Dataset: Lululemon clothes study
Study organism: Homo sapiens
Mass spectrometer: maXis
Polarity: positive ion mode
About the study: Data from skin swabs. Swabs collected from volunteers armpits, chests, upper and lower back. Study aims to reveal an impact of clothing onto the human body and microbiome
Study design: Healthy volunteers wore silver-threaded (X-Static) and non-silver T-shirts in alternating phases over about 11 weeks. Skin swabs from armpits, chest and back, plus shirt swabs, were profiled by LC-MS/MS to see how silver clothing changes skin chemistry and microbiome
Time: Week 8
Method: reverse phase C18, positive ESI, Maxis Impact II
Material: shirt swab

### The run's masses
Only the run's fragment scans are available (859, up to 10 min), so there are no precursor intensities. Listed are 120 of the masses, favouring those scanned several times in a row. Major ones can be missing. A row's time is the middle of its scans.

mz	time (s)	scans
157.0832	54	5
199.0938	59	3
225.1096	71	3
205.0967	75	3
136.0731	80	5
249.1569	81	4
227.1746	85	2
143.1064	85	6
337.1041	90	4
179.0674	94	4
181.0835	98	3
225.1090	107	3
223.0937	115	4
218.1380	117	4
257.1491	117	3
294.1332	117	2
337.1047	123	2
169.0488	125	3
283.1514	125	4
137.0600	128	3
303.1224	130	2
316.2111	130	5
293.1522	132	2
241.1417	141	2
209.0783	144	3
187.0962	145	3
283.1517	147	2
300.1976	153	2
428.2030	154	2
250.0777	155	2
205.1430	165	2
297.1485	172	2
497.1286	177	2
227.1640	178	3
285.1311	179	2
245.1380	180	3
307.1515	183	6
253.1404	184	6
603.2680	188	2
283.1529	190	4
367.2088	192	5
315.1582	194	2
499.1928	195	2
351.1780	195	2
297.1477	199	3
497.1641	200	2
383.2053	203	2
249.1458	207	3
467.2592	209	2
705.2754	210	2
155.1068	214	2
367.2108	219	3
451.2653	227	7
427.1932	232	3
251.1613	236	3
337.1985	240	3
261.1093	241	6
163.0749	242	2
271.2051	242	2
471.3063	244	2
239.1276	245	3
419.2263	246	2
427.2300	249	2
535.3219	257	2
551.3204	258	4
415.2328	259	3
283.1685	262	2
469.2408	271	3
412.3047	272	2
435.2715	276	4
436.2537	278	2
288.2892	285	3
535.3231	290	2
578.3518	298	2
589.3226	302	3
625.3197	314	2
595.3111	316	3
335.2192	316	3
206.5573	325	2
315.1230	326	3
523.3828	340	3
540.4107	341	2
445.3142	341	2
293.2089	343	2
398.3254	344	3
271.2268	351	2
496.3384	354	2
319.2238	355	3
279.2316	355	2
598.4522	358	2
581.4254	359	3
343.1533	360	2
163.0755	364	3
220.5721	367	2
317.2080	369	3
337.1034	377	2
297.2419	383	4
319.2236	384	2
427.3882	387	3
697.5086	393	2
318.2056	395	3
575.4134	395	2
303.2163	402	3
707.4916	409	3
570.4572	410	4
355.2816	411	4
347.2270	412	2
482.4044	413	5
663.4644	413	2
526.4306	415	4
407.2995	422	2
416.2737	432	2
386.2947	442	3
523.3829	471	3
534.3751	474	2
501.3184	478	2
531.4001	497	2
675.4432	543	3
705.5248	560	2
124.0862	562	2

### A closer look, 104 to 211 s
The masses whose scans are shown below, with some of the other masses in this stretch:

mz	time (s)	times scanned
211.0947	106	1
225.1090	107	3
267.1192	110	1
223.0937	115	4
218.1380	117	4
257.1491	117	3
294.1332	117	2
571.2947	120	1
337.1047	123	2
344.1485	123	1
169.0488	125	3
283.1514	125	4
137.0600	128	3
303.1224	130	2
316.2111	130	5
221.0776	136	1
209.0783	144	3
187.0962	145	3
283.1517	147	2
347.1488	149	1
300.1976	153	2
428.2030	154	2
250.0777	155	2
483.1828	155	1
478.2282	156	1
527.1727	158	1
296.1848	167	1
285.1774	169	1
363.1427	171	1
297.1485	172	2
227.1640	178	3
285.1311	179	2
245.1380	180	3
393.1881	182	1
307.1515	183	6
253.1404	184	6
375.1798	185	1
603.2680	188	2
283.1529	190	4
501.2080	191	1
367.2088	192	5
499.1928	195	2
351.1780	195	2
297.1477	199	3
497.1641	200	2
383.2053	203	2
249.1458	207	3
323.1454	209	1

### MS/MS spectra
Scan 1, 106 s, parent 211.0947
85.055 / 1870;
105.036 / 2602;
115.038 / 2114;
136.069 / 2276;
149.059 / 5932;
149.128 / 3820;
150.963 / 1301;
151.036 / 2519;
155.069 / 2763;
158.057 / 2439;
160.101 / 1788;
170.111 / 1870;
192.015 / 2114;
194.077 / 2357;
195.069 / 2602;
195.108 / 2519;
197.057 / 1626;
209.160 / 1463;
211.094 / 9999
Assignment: Best ion formula, uncertain: C11H15O4+. A better scan would help confirm this. Some main peaks are unassigned, so the spectrum may be mixed.

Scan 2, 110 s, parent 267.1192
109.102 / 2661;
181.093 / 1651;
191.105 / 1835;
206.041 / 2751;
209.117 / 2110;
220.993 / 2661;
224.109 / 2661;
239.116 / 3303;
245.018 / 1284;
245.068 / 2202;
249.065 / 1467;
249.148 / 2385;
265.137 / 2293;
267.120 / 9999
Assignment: Best ion formula, uncertain: C12H20NaO5+. The call may need more than this one scan.

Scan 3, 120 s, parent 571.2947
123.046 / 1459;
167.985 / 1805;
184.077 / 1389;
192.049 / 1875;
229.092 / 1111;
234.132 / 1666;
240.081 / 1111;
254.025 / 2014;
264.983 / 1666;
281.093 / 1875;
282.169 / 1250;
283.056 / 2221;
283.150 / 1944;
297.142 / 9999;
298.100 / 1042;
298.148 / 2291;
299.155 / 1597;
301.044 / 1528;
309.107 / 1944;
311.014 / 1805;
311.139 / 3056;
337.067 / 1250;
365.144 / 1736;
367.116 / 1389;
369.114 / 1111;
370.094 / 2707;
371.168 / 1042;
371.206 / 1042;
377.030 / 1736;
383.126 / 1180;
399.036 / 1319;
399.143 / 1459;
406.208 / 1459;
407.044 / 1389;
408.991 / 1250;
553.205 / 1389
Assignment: Best ion formula, uncertain: C24H44N4NaO10+. This ion alone may not settle the call. Confidence 0.84.
Annotated peaks: 369.114: C15H22NaO9+; 298.148: C11H24NO8+; 234.132: C10H20NO5+; 184.077: C12H10NO+; 123.046: C7H7O2+

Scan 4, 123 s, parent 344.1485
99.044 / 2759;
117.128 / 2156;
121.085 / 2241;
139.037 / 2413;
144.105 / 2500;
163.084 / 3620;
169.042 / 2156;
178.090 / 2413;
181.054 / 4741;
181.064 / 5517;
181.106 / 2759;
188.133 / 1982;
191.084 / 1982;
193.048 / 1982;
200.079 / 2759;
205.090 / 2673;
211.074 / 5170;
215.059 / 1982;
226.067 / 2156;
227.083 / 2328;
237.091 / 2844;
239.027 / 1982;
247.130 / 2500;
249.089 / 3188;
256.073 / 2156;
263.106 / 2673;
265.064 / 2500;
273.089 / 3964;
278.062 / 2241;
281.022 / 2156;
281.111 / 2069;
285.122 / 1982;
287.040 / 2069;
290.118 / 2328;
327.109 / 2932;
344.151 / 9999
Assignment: Best ion formula, uncertain: C19H22NO5+. Confidence 0.54.
Annotated peaks: 344.151: C19H22NO5+ (precursor); 290.118: C19H16NO2+ (loss of 3 H2O); 273.089: C19H13O2+; 263.106: C18H15O2+; 249.089: C17H13O2+; 247.130: C15H19O3+ (loss of C4H3NO2); 237.091: C16H13O2+ (loss of C3H9NO3); 211.074: C14H11O2+ (loss of C5H11NO3); 193.048: C10H9O4+ (loss of C9H13NO); 191.084: C15H11+ (loss of C4H11NO5); 181.064: C13H9O+ (loss of C6H13NO4); 139.037: C7H7O3+; 121.085: C5H13O3+; 99.044: C5H7O2+

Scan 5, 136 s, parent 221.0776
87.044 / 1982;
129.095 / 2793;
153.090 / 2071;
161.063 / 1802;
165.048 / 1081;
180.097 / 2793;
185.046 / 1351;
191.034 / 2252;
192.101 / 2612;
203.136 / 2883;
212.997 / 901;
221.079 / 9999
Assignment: Ion formula C10H14NaO4+; adduct and structure open. This ion alone may not settle the call.

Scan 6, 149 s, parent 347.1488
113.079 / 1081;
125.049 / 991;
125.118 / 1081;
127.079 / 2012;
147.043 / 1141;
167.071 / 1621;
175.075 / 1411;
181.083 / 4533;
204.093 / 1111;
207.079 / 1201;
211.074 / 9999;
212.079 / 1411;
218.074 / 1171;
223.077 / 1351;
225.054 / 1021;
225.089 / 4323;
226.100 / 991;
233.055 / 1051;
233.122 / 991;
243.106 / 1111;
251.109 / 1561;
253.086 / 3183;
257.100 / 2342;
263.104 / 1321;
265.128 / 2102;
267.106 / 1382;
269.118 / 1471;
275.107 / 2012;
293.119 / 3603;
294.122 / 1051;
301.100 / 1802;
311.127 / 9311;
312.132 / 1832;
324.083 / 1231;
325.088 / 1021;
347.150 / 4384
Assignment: Best ion formula, uncertain: C19H23O6+. Confidence 0.57.
Annotated peaks: 347.150: C19H23O6+ (precursor); 311.127: C19H19O4+ (loss of 2 H2O); 293.119: C19H17O3+ (loss of 3 H2O); 275.107: C19H15O2+; 269.118: C17H17O3+ (loss of C2H6O3); 257.100: C12H17O6+ (loss of C7H6); 253.086: C16H13O3+; 251.109: C17H15O2+; 225.089: C15H13O2+ (loss of C4H10O4); 211.074: C14H11O2+ (loss of C5H12O4); 175.075: C11H11O2+ (loss of C8H12O4); 167.071: C9H11O3+ (loss of C10H12O3); 147.043: C9H7O2+
Chance of each structure for C19H22O6 [M+H]+: Oc1ccc2cc1-c1cc(ccc1O)CC(O)C(O)CC(O)C(O)C2, p=0.10; something else, p=0.90

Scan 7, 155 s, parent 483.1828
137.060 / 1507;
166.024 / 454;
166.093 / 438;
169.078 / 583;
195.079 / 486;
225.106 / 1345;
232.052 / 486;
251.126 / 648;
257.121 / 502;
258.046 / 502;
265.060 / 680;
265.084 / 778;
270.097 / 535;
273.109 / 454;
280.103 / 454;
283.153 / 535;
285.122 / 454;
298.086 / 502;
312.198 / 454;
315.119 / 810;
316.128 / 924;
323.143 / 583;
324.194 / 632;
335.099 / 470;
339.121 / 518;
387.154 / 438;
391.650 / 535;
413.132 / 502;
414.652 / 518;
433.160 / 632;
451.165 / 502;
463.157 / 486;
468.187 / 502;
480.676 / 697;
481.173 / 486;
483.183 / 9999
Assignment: [M+Na]+ of C21H32O11; a weak lead is CC(CCc1ccc(O)cc1)OC1OC(COC2OCC(O)(CO)C2O)C(O)C(O)C1O or something close to it. This ion alone may not settle the call. Confidence 0.50.
Annotated peaks: 483.183: C21H32NaO11+ (precursor); 323.143: C15H24NaO6+ (loss of C6H8O5); 315.119: C16H20NaO5+ (loss of C5H12O6); 273.109: C14H18NaO4+; 257.121: C9H21O8+; 137.060: C8H9O2+

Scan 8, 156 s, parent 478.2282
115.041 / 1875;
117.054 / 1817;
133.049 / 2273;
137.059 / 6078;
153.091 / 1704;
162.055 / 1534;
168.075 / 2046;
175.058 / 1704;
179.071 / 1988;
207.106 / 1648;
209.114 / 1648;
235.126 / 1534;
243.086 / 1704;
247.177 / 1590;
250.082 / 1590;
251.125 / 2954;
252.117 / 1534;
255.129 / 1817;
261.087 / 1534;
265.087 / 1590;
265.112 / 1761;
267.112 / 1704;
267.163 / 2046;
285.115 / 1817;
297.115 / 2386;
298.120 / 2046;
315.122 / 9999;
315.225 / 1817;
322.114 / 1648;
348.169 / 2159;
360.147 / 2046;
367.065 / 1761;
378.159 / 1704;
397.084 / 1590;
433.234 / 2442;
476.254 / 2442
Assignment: Elutes with scan 7, and together they fit one molecule, C21H32O11, as [M+Na]+ there and [M+NH4]+ here. So this ion is probably C21H36NO11+.
Annotated peaks: 378.159: C19H24NO7+; 348.169: C15H26NO8+ (loss of C6H10O3); 322.114: C12H20NO9+ (loss of C9H16O2); 315.122: C18H19O5+; 297.115: C11H21O9+ (loss of C10H15NO2); 285.115: C10H21O9+ (loss of C11H15NO2); 243.086: C11H15O6+; 179.071: C10H11O3+; 162.055: C9H8NO2+; 153.091: C9H13O2+; 137.059: C8H9O2+; 133.049: C5H9O4+; 117.054: C5H9O3+

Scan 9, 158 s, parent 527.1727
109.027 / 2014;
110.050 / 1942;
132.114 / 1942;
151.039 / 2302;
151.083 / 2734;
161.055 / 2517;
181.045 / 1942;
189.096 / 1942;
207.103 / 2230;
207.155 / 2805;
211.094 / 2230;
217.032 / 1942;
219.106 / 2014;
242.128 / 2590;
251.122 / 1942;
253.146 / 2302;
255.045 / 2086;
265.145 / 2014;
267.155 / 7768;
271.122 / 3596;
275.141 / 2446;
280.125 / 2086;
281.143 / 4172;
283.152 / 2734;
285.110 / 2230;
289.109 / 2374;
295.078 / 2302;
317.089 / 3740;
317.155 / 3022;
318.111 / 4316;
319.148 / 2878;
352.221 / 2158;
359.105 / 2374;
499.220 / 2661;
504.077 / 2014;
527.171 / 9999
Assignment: Best ion formula, uncertain: C24H31O13+. A better scan would help confirm this. Confidence 0.66.
Annotated peaks: 527.171: C24H31O13+ (precursor); 317.155: C22H21O2+; 317.089: C13H17O9+; 295.078: C14H15O7+; 289.109: C16H17O5+; 285.110: C17H17O4+; 275.141: C20H19O+; 265.145: C15H21O4+; 253.146: C14H21O4+; 217.032: C8H9O7+; 211.094: C11H15O4+; 207.103: C12H15O3+; 151.039: C8H7O3+; 109.027: C6H5O2+

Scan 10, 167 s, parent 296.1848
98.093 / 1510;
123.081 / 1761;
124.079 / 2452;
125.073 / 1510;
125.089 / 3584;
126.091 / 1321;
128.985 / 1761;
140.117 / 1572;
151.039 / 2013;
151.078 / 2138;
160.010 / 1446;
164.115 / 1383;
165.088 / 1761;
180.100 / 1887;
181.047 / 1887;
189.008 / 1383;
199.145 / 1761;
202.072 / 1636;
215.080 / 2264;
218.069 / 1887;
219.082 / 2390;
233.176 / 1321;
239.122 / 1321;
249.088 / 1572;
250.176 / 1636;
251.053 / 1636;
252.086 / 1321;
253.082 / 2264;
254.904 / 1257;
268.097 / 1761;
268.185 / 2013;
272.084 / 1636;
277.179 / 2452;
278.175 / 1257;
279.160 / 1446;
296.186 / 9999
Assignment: Best ion formula, uncertain: C16H26NO4+. A better scan would help confirm this. Some main peaks are unassigned, so the spectrum may be mixed.

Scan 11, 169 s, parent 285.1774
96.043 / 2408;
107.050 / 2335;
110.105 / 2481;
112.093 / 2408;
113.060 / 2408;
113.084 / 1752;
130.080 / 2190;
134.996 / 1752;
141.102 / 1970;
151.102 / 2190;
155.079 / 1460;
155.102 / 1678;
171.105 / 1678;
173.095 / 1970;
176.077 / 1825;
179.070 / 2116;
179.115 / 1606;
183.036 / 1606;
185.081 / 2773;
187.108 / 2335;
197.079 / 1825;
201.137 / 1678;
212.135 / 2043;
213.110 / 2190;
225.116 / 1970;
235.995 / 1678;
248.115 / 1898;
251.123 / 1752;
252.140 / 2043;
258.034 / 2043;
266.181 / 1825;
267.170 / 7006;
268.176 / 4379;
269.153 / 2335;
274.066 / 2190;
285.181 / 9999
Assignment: Tentative formulas, best first: C14H25N2O4+, score 0.32.

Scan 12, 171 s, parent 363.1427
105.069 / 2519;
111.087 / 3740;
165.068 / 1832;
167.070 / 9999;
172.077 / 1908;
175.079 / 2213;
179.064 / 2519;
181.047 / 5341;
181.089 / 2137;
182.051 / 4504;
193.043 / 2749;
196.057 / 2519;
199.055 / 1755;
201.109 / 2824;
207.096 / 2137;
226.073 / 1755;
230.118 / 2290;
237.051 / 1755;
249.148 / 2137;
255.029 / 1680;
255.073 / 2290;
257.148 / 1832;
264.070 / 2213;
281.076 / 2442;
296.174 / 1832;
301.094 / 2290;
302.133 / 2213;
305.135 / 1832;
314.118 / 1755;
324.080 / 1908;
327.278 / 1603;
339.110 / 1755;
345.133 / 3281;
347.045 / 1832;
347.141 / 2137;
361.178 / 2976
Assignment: Best ion formula, uncertain: C19H23O7+. A better scan would help confirm this. Some main peaks are unassigned, so the spectrum may be mixed.

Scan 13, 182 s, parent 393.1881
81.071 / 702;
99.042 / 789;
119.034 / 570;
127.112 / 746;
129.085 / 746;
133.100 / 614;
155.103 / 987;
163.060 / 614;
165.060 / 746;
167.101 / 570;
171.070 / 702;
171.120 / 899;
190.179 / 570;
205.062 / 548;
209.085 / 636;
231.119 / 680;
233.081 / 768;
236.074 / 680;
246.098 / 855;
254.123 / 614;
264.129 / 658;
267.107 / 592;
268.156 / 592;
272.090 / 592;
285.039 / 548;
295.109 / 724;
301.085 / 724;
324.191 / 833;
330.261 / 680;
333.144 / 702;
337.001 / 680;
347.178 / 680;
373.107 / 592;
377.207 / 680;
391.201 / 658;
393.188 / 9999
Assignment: Best ion formula, uncertain: C19H30NaO7+. This ion alone may not settle the call.

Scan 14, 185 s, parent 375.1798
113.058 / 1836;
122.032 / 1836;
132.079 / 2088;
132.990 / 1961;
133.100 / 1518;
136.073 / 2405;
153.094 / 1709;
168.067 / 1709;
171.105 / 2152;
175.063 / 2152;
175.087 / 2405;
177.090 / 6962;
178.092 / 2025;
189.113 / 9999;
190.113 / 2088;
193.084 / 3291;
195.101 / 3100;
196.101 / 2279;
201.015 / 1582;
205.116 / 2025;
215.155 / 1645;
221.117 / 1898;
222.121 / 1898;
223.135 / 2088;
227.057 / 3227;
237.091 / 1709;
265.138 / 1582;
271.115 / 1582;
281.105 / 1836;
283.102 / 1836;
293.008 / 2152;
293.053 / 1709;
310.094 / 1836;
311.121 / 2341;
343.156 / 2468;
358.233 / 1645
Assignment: Best ion formula, uncertain: C21H27O6+. A better scan would help confirm this. Some main peaks are unassigned, so the spectrum may be mixed.

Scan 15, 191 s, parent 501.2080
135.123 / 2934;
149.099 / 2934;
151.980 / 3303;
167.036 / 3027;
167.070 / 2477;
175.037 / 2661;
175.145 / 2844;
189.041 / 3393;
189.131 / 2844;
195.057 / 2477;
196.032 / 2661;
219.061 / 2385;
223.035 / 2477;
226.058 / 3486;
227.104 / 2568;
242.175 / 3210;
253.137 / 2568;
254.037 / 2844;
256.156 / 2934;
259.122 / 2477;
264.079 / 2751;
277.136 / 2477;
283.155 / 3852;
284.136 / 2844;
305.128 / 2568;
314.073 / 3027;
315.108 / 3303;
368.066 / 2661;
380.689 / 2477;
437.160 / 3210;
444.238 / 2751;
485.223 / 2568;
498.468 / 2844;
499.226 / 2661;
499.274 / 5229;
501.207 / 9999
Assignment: Best ion formula, uncertain: C25H34NaO9+. This ion alone may not settle the call.

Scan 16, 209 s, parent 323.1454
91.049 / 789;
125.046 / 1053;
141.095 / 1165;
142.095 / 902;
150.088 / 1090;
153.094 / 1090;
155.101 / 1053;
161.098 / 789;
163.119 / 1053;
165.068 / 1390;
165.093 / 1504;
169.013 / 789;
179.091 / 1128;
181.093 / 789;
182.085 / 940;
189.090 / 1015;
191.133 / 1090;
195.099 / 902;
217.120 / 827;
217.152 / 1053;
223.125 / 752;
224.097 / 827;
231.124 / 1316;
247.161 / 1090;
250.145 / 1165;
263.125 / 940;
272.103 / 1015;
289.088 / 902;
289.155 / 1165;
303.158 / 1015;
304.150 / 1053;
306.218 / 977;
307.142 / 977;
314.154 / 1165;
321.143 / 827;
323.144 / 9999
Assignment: Best ion formula, uncertain: C15H24NaO6+. The call may need more than this one scan.

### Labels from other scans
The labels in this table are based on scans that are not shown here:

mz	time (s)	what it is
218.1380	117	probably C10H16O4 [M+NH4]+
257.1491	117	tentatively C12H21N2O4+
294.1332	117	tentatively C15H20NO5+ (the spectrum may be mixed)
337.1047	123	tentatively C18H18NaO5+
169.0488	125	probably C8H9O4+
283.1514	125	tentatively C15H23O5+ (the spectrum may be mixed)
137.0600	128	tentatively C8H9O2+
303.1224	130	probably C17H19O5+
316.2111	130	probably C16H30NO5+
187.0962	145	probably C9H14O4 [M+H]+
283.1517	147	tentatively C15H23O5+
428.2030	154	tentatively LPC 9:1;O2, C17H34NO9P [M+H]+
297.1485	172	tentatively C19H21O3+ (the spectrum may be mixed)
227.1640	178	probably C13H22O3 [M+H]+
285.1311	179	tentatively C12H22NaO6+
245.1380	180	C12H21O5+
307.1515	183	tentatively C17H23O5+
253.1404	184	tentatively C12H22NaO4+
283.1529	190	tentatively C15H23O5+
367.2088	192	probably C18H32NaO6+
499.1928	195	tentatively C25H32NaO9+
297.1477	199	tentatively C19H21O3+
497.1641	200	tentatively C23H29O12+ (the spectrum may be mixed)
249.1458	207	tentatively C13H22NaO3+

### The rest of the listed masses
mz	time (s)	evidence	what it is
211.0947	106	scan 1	tentatively C11H15O4+ (the spectrum may be mixed)
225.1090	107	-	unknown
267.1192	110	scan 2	tentatively C12H20NaO5+
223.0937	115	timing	probably [M+Na]+ of the molecule that gives 218.1380 (C10H16O4)
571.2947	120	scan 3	tentatively C24H44N4NaO10+
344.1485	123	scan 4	tentatively C19H22NO5+
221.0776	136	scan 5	probably C10H14NaO4+
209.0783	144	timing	probably [M+Na]+ of the molecule that gives 187.0962 (C9H14O4)
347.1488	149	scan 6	tentatively C19H23O6+
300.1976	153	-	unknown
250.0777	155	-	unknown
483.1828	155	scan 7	tentatively CC(CCc1ccc(O)cc1)OC1OC(COC2OCC(O)(CO)C2O)C(O)C(O)C1O or an isomer, C21H32O11 [M+Na]+
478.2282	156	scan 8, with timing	probably [M+NH4]+ of the molecule that gives 483.1828 (C21H32O11)
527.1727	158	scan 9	tentatively C24H31O13+
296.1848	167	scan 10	tentatively C16H26NO4+ (the spectrum may be mixed)
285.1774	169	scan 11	unknown
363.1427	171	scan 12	tentatively C19H23O7+ (the spectrum may be mixed)
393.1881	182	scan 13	tentatively C19H30NaO7+
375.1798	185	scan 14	tentatively C21H27O6+ (the spectrum may be mixed)
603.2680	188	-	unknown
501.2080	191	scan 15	tentatively C25H34NaO9+
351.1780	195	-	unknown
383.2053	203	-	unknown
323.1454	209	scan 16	tentatively C15H24NaO6+

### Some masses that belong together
- At 117 s, 2 masses probably come from one molecule, C10H16O4: 218.1380 [M+NH4]+ and 223.0937 [M+Na]+.
- At 145 s, 2 masses probably come from one molecule, C9H14O4: 187.0962 [M+H]+ and 209.0783 [M+Na]+.
- At 155 s, 2 masses probably come from one molecule, tentatively CC(CCc1ccc(O)cc1)OC1OC(COC2OCC(O)(CO)C2O)C(O)C(O)C1O or an isomer (C21H32O11): 483.1828 [M+Na]+ and 478.2282 [M+NH4]+.